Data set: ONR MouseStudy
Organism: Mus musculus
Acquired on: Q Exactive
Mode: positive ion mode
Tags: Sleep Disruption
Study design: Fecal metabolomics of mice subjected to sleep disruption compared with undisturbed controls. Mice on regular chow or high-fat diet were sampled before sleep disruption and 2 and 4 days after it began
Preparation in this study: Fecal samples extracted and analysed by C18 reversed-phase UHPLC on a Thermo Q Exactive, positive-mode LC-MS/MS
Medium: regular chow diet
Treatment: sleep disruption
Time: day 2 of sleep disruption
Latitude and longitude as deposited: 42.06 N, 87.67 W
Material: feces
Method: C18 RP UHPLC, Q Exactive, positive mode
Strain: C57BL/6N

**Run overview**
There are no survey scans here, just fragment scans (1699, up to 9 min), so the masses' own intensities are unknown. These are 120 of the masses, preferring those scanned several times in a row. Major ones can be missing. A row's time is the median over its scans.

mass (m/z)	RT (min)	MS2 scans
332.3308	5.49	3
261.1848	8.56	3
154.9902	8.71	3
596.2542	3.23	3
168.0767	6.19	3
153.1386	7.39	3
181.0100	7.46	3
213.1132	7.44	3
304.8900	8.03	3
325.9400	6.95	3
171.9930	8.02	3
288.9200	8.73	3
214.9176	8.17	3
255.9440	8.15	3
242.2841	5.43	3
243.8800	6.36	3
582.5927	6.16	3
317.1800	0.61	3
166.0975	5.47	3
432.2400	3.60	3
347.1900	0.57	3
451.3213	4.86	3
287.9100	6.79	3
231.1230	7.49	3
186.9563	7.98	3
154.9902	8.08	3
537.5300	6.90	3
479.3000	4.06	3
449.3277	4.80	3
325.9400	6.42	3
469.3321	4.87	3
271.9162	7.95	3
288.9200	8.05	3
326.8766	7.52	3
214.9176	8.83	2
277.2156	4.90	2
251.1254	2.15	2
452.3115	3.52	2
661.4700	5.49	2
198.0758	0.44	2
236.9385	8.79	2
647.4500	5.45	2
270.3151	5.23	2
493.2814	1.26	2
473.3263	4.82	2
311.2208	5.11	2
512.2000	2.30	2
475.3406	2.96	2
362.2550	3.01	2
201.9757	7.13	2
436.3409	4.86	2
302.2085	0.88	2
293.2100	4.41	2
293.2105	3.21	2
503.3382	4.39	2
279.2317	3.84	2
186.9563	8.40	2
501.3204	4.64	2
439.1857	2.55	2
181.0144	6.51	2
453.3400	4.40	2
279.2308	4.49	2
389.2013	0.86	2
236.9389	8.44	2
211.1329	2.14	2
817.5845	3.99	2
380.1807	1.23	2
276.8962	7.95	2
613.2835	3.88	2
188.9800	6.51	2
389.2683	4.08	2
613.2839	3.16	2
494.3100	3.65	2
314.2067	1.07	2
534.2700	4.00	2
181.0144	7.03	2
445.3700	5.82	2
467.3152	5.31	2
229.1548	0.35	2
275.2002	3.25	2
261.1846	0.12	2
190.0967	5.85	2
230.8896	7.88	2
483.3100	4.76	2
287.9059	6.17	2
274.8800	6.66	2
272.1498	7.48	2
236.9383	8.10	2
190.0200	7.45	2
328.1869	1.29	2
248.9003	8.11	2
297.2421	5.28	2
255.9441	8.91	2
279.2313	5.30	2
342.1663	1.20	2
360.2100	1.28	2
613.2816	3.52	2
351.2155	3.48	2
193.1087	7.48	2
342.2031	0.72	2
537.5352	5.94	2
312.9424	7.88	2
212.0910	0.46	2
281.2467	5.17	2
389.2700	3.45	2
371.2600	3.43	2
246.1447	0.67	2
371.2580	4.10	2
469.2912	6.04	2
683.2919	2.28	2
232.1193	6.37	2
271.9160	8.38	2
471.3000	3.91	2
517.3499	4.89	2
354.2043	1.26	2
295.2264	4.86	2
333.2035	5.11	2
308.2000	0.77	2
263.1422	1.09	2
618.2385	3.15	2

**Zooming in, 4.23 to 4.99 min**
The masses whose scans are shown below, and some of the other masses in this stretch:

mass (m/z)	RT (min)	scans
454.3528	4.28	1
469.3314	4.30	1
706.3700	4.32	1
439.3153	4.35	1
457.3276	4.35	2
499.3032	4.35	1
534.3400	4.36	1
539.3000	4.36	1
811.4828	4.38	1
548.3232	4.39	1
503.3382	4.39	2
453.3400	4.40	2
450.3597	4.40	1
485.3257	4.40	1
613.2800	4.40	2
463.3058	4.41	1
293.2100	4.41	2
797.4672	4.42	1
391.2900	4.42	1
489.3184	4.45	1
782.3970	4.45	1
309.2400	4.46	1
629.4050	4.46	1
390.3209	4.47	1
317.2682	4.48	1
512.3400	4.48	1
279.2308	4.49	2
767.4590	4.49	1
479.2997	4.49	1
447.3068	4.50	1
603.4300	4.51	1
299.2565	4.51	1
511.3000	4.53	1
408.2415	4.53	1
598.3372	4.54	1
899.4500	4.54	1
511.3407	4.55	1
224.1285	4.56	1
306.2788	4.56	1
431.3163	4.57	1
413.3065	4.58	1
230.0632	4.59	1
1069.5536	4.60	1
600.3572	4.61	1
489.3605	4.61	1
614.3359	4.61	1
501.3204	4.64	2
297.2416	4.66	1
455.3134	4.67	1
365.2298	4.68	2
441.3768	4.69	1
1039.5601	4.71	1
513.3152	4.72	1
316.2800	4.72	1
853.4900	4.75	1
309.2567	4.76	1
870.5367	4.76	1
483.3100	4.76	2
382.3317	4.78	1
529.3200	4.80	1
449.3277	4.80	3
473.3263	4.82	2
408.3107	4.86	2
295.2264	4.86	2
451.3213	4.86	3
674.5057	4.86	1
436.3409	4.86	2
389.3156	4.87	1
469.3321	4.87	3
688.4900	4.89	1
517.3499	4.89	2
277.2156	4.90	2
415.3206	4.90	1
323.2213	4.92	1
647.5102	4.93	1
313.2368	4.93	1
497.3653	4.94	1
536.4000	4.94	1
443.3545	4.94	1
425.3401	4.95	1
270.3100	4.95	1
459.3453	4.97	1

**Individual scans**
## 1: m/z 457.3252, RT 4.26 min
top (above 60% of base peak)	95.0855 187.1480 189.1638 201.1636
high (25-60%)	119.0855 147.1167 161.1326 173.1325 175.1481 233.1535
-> Fragments with one fitting formula: 173.1325 C13H17+, 161.1326 C12H17+, 147.1167 C11H15+, 119.0855 C9H11+, 95.0855 C7H11+. Formula candidates: C24H45N2O6+, score 0.10. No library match.

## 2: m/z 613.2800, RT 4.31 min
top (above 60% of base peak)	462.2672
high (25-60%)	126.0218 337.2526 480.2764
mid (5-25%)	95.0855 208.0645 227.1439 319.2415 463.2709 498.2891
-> [M+NH4]+ of C26H45NO10S2; a weak lead is 3-Sulfocholyltaurine, CC(CCC(=O)NCCS(=O)(=O)O)C1CCC2C3C(O)CC4CC(OS(=O)(=O)O)CCC4(C)C3CC(O)C12C or something close to it. Confidence 0.52. Likely class: Steroids and steroid derivatives.
Peak formulas, by exact mass: 95.0855 C7H11+; 126.0218 C2H8NO3S+; 208.0645 C7H14NO4S+; 227.1439 C16H19O+; 498.2891 C23H48NO6S2+
Possible structures for C26H45NO10S2 [M+NH4]+ (probability): 3-Sulfocholyltaurine, CC(CCC(=O)NCCS(=O)(=O)O)C1CCC2C3C(O)CC4CC(OS(=O)(=O)O)CCC4(C)C3CC(O)C12C (0.28); CC(CCC(=O)NCCS(=O)(=O)O)C1CCC2C3C(OS(=O)(=O)O)CC4CC(O)CCC4(C)C3CC(O)C12C (0.14); CC(CCC(=O)NCCS(=O)(=O)O)C1CCC2C3C(O)CC4CC(O)CCC4(C)C3CC(OS(=O)(=O)O)C12C (in silico) (0.03); something else (0.55)

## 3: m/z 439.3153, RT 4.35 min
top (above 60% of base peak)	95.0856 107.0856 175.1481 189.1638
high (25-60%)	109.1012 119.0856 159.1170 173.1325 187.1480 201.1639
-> Ion formula probably C24H43N2O5+. Another ion of the same compound would help confirm this. Confidence 0.83.
Peak formulas, by exact mass: 95.0856 C7H11+; 107.0856 C8H11+; 109.1012 C8H13+; 119.0856 C9H11+; 159.1170 C12H15+; 173.1325 C13H17+; 175.1481 C13H19+; 187.1480 C14H19+; 189.1638 C14H21+; 201.1639 C15H21+

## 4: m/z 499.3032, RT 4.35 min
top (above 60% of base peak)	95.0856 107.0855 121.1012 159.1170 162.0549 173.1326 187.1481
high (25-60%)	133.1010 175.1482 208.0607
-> Ion formula C30H43O6+; adduct and structure open. Confidence 1.00. Likely class: Prenol lipids.
Peak formulas, by exact mass: 95.0856 C7H11+; 107.0855 C8H11+; 121.1012 C9H13+; 133.1010 C10H13+; 159.1170 C12H15+; 173.1326 C13H17+; 175.1482 C13H19+; 187.1481 C14H19+

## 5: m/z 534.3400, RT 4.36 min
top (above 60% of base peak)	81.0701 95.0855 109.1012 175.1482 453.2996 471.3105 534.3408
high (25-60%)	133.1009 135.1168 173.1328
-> C30H48NO7+; most likely C30H44O7 as [M+NH4]+. No structure assigned. Confidence 0.72.
Peak formulas, by exact mass: 81.0701 C6H9+; 95.0855 C7H11+; 109.1012 C8H13+; 133.1009 C10H13+; 135.1168 C10H15+; 173.1328 C13H17+; 175.1482 C13H19+; 453.2996 C29H41O4+; 471.3105 C29H43O5+ (loss of CH5NO2); 534.3408 C30H48NO7+ (precursor)

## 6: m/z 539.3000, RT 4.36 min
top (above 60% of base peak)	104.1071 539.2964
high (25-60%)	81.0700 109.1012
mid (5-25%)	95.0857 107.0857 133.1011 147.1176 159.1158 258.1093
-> Ion formula probably C30H44NaO7+. Confidence 0.50.
Peak formulas, by exact mass: 81.0700 C6H9+; 95.0857 C7H11+; 107.0857 C8H11+; 109.1012 C8H13+; 133.1011 C10H13+; 147.1176 C11H15+; 539.2964 C30H44NaO7+ (precursor)

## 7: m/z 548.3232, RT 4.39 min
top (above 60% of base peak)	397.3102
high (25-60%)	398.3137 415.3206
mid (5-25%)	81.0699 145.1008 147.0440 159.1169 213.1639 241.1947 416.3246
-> C27H50NO8S+; most likely C27H46O8S as [M+NH4]+. No structure assigned.

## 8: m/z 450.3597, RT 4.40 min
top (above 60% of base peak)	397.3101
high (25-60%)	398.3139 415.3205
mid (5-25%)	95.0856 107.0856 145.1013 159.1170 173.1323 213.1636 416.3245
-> C27H48NO4+; most likely C27H44O4 as [M+NH4]+. No structure assigned. Confidence 0.90. Likely class: Steroids and steroid derivatives.
Peak formulas, by exact mass: 95.0856 C7H11+; 107.0856 C8H11+; 145.1013 C11H13+; 159.1170 C12H15+; 173.1323 C13H17+; 213.1636 C16H21+; 397.3101 C27H41O2+ (loss of 2 H2O + NH3); 415.3205 C27H43O3+ (loss of H2O + NH3)
Possible structures for C27H44O4 [M+NH4]+ (probability): 3beta,7alpha-Dihydroxy-5-cholestenoate, CC(CCCC(C)C1CCC2C3C(O)C=C4CC(O)CCC4(C)C3CCC12C)C(=O)O (0.17); CC(CCCC(C)C1CCC2C3=CCC4CC(O)CCC4(C)C3CC(O)C21C)C(=O)O (in silico) (0.03); something else (0.80)

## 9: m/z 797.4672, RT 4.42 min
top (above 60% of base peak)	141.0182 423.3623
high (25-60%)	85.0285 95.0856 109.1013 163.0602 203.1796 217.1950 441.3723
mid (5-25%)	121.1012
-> [M+H]+ of C42H68O14; a weak lead is Soyasaponin III, CC1(C)CC(O)C2(C)CCC3(C)C(=CCC4C5(C)CCC(OC6OC(C(=O)O)C(O)C(O)C6OC6OC(CO)C(O)C(O)C6O)C(C)(CO)C5CCC43C)C2C1 or something close to it. Confidence 0.52.
Peak formulas, by exact mass: 85.0285 C4H5O2+; 95.0856 C7H11+; 109.1013 C8H13+; 121.1012 C9H13+; 141.0182 C6H5O4+; 163.0602 C6H11O5+; 203.1796 C15H23+; 217.1950 C16H25+; 423.3623 C30H47O+; 441.3723 C30H49O2+
Possible structures for C42H68O14 [M+H]+ (probability): Soyasaponin III, CC1(C)CC(O)C2(C)CCC3(C)C(=CCC4C5(C)CCC(OC6OC(C(=O)O)C(O)C(O)C6OC6OC(CO)C(O)C(O)C6O)C(C)(CO)C5CCC43C)C2C1 (0.29); something else (0.71)

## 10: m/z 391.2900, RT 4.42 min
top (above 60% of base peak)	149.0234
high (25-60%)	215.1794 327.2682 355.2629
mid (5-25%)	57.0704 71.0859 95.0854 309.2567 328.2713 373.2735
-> Fragments with one fitting formula: 95.0854 C7H11+, 71.0859 C5H11+, 57.0704 C4H9+. No confident formula. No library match.

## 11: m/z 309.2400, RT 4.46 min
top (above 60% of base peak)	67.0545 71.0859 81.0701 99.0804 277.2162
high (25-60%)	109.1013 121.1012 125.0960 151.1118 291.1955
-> Tentatively the lipid FA 18:3;O methyl ester (C19H32O3, [M+H]+). Confidence 0.61.
Peak formulas, by exact mass: 67.0545 C5H7+; 71.0859 C5H11+; 81.0701 C6H9+; 99.0804 C6H11O+; 109.1013 C8H13+; 121.1012 C9H13+; 125.0960 C8H13O+; 151.1118 C10H15O+; 277.2162 C18H29O2+ (loss of CH4O)

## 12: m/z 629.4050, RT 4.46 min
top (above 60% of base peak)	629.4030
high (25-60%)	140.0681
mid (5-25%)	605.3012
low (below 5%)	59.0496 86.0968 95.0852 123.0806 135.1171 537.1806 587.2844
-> Ion formula probably C37H57O8+. This scan alone may not settle the call.

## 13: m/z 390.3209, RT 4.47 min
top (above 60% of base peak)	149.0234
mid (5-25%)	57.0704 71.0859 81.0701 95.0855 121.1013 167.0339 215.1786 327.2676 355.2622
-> Fragments with one fitting formula: 121.1013 C9H13+, 95.0855 C7H11+, 81.0701 C6H9+, 71.0859 C5H11+, 57.0704 C4H9+. No confident formula. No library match.

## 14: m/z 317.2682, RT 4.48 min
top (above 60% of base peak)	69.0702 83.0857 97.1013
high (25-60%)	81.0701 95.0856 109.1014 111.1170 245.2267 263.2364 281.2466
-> [M+H]+ of C18H36O4; probably 9,10-Dihydroxystearic acid, CCCCCCCCC(O)C(O)CCCCCCCC(=O)O or a near isomer. Confidence 0.83. Likely class: Fatty Acyls.
Peak formulas, by exact mass: 69.0702 C5H9+; 81.0701 C6H9+; 83.0857 C6H11+; 95.0856 C7H11+; 97.1013 C7H13+; 109.1014 C8H13+; 111.1170 C8H15+; 245.2267 C18H29+; 263.2364 C18H31O+ (loss of 3 H2O); 281.2466 C18H33O2+ (loss of 2 H2O)

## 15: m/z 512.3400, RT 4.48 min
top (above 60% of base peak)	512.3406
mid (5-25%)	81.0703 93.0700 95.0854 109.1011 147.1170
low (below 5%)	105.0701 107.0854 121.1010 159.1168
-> Formula candidates: C28H50NO5S+, score 0.57. If right, neutral C28H49NO5S, [M+H]+. If C28H50NO5S+: assigned ions: 159.1168 C12H15+, 147.1170 C11H15+, 121.1010 C9H13+, 109.1011 C8H13+, 107.0854 C8H11+, 105.0701 C8H9+, 95.0854 C7H11+, 93.0700 C7H9+, 81.0703 C6H9+. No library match.

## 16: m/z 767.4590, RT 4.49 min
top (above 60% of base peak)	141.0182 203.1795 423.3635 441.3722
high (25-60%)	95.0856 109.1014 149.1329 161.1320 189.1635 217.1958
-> [M+H]+ of C41H66O13; probably Soyasaponin IV, CC1(C)CC(O)C2(C)CCC3(C)C(=CCC4C5(C)CCC(OC6OC(C(=O)O)C(O)C(O)C6OC6OCC(O)C(O)C6O)C(C)(CO)C5CCC43C)C2C1 or a near isomer. Confidence 0.81.
Peak formulas, by exact mass: 95.0856 C7H11+; 109.1014 C8H13+; 141.0182 C6H5O4+; 149.1329 C11H17+; 161.1320 C12H17+; 189.1635 C14H21+; 203.1795 C15H23+; 217.1958 C16H25+; 423.3635 C30H47O+; 441.3722 C30H49O2+
Possible structures for C41H66O13 [M+H]+ (probability): Soyasaponin IV, CC1(C)CC(O)C2(C)CCC3(C)C(=CCC4C5(C)CCC(OC6OC(C(=O)O)C(O)C(O)C6OC6OCC(O)C(O)C6O)C(C)(CO)C5CCC43C)C2C1 (0.30); CC1(C)CC(O)C2(C)CCC3(C)C(=CCC4C5(C)CCC(OC6OC(C(=O)O)C(O)C(O)C6OC6OC(CO)C(O)C6O)C(C)(CO)C5CCC43C)C2C1 (0.05); something else (0.65)

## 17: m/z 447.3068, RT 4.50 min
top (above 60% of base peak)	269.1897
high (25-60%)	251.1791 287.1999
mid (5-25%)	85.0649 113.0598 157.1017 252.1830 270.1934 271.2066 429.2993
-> Ion formula probably C27H43O5+. Confidence 0.54.
Peak formulas, by exact mass: 85.0649 C5H9O+; 113.0598 C6H9O2+; 157.1017 C12H13+; 269.1897 C19H25O+; 271.2066 C19H27O+; 287.1999 C19H27O2+; 429.2993 C27H41O4+ (loss of H2O)

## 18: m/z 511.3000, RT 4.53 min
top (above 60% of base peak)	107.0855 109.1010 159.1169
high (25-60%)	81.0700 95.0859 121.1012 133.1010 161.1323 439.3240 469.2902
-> Losses from the precursor: C2H2O to 469.2902. Fragments with one fitting formula: 161.1323 C12H17+, 159.1169 C12H15+, 133.1010 C10H13+, 121.1012 C9H13+, 109.1010 C8H13+, 107.0855 C8H11+, 95.0859 C7H11+, 81.0700 C6H9+. Formula candidates: C26H43N2O8+, score 0.18. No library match.

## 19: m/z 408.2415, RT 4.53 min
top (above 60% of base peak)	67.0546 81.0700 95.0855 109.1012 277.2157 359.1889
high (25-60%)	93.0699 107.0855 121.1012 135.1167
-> C19H38NO6S+; most likely C19H34O6S as [M+NH4]+. No structure assigned. Confidence 0.79.
Peak formulas, by exact mass: 67.0546 C5H7+; 81.0700 C6H9+; 93.0699 C7H9+; 95.0855 C7H11+; 107.0855 C8H11+; 109.1012 C8H13+; 121.1012 C9H13+; 135.1167 C10H15+; 277.2157 C18H29O2+; 359.1889 C18H31O5S+

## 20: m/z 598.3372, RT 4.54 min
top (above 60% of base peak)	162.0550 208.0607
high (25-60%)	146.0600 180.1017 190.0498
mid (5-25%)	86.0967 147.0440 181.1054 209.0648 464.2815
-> Fragments with one fitting formula: 86.0967 C5H12N+. Formula candidates: C34H48NO8+, score 0.21; C31H52NO8S+, score 0.09. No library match.

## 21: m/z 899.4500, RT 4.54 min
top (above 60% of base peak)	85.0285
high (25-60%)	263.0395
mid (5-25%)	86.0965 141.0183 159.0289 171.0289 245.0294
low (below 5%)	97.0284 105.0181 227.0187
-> Fragments with one fitting formula: 86.0965 C5H12N+, 85.0285 C4H5O2+. No confident formula. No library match.

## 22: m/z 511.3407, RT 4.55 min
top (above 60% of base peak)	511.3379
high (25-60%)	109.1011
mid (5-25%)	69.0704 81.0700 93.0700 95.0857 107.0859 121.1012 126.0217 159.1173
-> Fragments with one fitting formula: 159.1173 C12H15+, 121.1012 C9H13+, 109.1011 C8H13+, 107.0859 C8H11+, 95.0857 C7H11+, 93.0700 C7H9+, 81.0700 C6H9+, 69.0704 C5H9+. No confident formula. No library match.

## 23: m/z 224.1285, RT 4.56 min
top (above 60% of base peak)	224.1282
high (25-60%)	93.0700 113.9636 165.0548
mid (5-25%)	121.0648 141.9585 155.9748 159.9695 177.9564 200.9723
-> Ion formula C12H18NO3+; adduct and structure open.

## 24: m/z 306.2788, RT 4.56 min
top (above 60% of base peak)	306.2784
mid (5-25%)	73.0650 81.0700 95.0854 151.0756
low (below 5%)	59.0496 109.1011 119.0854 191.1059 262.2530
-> Ion formula probably C20H36NO+. Confidence 0.69.
Peak formulas, by exact mass: 59.0496 C3H7O+; 73.0650 C4H9O+; 81.0700 C6H9+; 95.0854 C7H11+; 109.1011 C8H13+; 119.0854 C9H11+; 262.2530 C18H32N+ (loss of C2H4O); 306.2784 C20H36NO+ (precursor)

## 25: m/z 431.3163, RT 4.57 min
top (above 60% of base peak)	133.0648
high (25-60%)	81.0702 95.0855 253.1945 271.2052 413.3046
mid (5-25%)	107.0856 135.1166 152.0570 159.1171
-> Ion formula C27H43O4+; adduct and structure open. This scan alone may not settle the call. Confidence 0.97.
Peak formulas, by exact mass: 81.0702 C6H9+; 95.0855 C7H11+; 107.0856 C8H11+; 133.0648 C9H9O+; 135.1166 C10H15+; 159.1171 C12H15+; 253.1945 C19H25+; 271.2052 C19H27O+; 413.3046 C27H41O3+ (loss of H2O)

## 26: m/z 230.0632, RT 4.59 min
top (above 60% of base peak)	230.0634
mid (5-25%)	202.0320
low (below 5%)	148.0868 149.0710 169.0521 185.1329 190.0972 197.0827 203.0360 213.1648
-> C13H12NOS+; most likely C13H11NOS as [M+H]+. No structure assigned. This scan alone may not settle the call. Confidence 0.75.
Peak formulas, by exact mass: 202.0320 C11H8NOS+ (loss of C2H4); 230.0634 C13H12NOS+ (precursor)
Possible structures for C13H11NOS [M+H]+ (probability): CCN1C(=O)c2cccc3c(S)ccc1c23 (in silico) (0.11); something else (0.89)

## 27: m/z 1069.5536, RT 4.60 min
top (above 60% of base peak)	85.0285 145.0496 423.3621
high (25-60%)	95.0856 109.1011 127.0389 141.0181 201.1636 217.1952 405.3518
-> [M+H]+ of C54H84O21; probably Soyasaponin bg, CC1=C(O)C(=O)CC(OC2CC(C)(C)CC3C4=CCC5C6(C)CCC(OC7OC(C(=O)O)C(O)C(O)C7OC7OC(CO)C(O)C(O)C7OC7OC(C)C(O)C(O)C7O)C(C)(CO)C6CCC5(C)C4(C)CCC23C)O1 or a near isomer. Confidence 0.89.
Peak formulas, by exact mass: 85.0285 C4H5O2+; 95.0856 C7H11+; 109.1011 C8H13+; 127.0389 C6H7O3+; 141.0181 C6H5O4+; 145.0496 C6H9O4+; 201.1636 C15H21+; 217.1952 C16H25+; 405.3518 C30H45+; 423.3621 C30H47O+
Possible structures (probability): Soyasaponin bg, CC1=C(O)C(=O)CC(OC2CC(C)(C)CC3C4=CCC5C6(C)CCC(OC7OC(C(=O)O)C(O)C(O)C7OC7OC(CO)C(O)C(O)C7OC7OC(C)C(O)C(O)C7O)C(C)(CO)C6CCC5(C)C4(C)CCC23C)O1 as [M+H]+ (0.21); Primulic acid, CC1OC(OC2C(OC3CCC4(C)C(CCC5(C)C4CC=C4C6CC(C)(C)CCC6(CO)C(O)CC45C)C3(C)C)OC(C(=O)O)C(OC3OC(COC4OC(CO)C(O)C(O)C4O)C(O)C(O)C3O)C2O)C(O)C(O)C1O as [M+H-2H2O]+ (0.03); something else (0.76)

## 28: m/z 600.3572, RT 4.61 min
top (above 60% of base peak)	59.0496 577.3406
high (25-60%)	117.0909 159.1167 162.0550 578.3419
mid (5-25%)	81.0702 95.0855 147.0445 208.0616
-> Fragments with one fitting formula: 159.1167 C12H15+, 95.0855 C7H11+, 81.0702 C6H9+, 59.0496 C3H7O+. No confident formula. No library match.

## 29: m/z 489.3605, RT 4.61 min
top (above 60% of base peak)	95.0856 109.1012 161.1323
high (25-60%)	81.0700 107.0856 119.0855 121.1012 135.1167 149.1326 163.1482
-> C30H49O5+; most likely C30H48O5 as [M+H]+. No structure assigned. Confidence 0.83.
Peak formulas, by exact mass: 81.0700 C6H9+; 95.0856 C7H11+; 107.0856 C8H11+; 109.1012 C8H13+; 119.0855 C9H11+; 121.1012 C9H13+; 135.1167 C10H15+; 149.1326 C11H17+; 161.1323 C12H17+; 163.1482 C12H19+

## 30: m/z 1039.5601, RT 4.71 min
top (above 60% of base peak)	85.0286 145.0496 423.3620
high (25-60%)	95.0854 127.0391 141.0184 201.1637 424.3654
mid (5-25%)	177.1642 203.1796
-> Fragments with one fitting formula: 95.0854 C7H11+, 85.0286 C4H5O2+. No confident formula. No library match.

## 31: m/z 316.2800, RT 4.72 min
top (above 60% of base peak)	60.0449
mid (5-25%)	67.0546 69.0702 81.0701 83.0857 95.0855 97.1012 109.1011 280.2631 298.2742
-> Fragments with one fitting formula: 109.1011 C8H13+, 97.1012 C7H13+, 95.0855 C7H11+, 83.0857 C6H11+, 81.0701 C6H9+, 69.0702 C5H9+, 67.0546 C5H7+, 60.0449 C2H6NO+. No confident formula. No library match.

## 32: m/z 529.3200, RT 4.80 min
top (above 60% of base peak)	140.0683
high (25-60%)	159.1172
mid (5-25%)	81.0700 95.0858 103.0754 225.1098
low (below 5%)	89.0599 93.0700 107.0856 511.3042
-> Fragments with one fitting formula: 159.1172 C12H15+, 95.0858 C7H11+, 81.0700 C6H9+. No confident formula. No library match.

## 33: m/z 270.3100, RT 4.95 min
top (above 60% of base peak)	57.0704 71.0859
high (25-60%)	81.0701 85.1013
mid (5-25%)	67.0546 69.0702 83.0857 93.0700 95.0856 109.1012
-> Fragments with one fitting formula: 69.0702 C5H9+, 67.0546 C5H7+, 57.0704 C4H9+. No confident formula. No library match.

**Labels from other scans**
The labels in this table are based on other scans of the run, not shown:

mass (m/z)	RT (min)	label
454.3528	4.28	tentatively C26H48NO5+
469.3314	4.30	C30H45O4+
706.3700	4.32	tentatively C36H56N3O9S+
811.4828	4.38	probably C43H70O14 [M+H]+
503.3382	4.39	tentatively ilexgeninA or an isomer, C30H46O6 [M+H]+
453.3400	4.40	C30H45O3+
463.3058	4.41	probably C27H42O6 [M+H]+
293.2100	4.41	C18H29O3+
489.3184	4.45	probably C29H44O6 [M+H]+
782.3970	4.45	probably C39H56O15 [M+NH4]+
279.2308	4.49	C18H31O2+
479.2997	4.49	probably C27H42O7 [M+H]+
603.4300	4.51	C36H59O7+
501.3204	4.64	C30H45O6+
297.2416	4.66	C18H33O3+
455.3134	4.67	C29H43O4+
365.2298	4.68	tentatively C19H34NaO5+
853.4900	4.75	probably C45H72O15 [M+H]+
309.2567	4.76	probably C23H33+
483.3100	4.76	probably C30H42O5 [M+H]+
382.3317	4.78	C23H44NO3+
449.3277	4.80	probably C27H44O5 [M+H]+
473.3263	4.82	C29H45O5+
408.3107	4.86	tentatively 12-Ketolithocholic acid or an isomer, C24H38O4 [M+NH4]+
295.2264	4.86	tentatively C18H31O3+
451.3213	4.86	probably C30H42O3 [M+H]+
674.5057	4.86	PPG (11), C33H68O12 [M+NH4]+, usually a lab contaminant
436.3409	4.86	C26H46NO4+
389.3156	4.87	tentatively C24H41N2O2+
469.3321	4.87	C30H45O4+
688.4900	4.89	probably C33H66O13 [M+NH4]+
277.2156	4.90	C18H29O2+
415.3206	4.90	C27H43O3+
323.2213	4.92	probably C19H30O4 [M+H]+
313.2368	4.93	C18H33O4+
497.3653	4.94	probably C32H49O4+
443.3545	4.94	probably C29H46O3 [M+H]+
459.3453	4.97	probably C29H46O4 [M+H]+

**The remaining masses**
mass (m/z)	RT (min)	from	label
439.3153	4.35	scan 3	tentatively C24H43N2O5+
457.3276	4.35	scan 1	unknown
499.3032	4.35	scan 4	C30H43O6+
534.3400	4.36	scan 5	probably C30H44O7 [M+NH4]+
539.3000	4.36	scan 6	tentatively C30H44NaO7+
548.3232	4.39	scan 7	probably C27H46O8S [M+NH4]+
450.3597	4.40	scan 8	probably C27H44O4 [M+NH4]+
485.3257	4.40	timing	probably [M+H-H2O]+ of the molecule that gives 503.3382 (tentatively ilexgeninA or an isomer)
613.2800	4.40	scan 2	tentatively 3-Sulfocholyltaurine or an isomer, C26H45NO10S2 [M+NH4]+
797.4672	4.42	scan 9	tentatively Soyasaponin III or an isomer, C42H68O14 [M+H]+
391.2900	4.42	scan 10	unknown
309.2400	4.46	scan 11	tentatively FA 18:3;O methyl ester, C19H32O3 [M+H]+
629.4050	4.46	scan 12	tentatively C37H57O8+
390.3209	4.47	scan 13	unknown
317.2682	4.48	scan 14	likely 9,10-Dihydroxystearic acid or an isomer, C18H36O4 [M+H]+
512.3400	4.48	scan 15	unknown
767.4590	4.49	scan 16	likely Soyasaponin IV or an isomer, C41H66O13 [M+H]+
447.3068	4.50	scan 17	tentatively C27H43O5+
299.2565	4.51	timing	probably [M+H-H2O]+ of the molecule that gives 317.2682 (likely 9,10-Dihydroxystearic acid or an isomer)
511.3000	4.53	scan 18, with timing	probably [M+Na]+ of the molecule that gives 489.3184 (C29H44O6)
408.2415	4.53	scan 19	probably C19H34O6S [M+NH4]+
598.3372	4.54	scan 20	unknown
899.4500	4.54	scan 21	unknown
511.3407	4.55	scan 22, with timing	probably [M+Na]+ of the molecule that gives 489.3605 (C30H48O5)
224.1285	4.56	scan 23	probably C12H18NO3+
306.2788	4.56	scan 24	tentatively C20H36NO+
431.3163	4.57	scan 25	probably C27H43O4+
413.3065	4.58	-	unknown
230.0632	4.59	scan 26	probably C13H11NOS [M+H]+
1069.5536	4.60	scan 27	likely Soyasaponin bg or an isomer, C54H84O21 [M+H]+
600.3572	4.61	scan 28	unknown
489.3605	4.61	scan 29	probably C30H48O5 [M+H]+
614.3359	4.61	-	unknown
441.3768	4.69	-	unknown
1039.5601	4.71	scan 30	unknown
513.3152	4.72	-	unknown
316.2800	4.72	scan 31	unknown
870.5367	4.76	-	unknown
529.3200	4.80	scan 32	unknown
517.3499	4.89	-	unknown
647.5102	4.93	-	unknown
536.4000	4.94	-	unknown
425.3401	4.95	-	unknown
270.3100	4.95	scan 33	unknown

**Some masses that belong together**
- At 4.39 min, 2 masses probably come from one molecule, tentatively ilexgeninA or an isomer (C30H46O6): 503.3382 [M+H]+ and 485.3257 [M+H-H2O]+.
- At 4.45 min, 2 masses probably come from one molecule, C29H44O6: 489.3184 [M+H]+ and 511.3000 [M+Na]+.
- At 4.48 min, 2 masses probably come from one molecule, likely 9,10-Dihydroxystearic acid or an isomer (C18H36O4): 317.2682 [M+H]+ and 299.2565 [M+H-H2O]+.
- At 4.61 min, 2 masses probably come from one molecule, C30H48O5: 489.3605 [M+H]+ and 511.3407 [M+Na]+.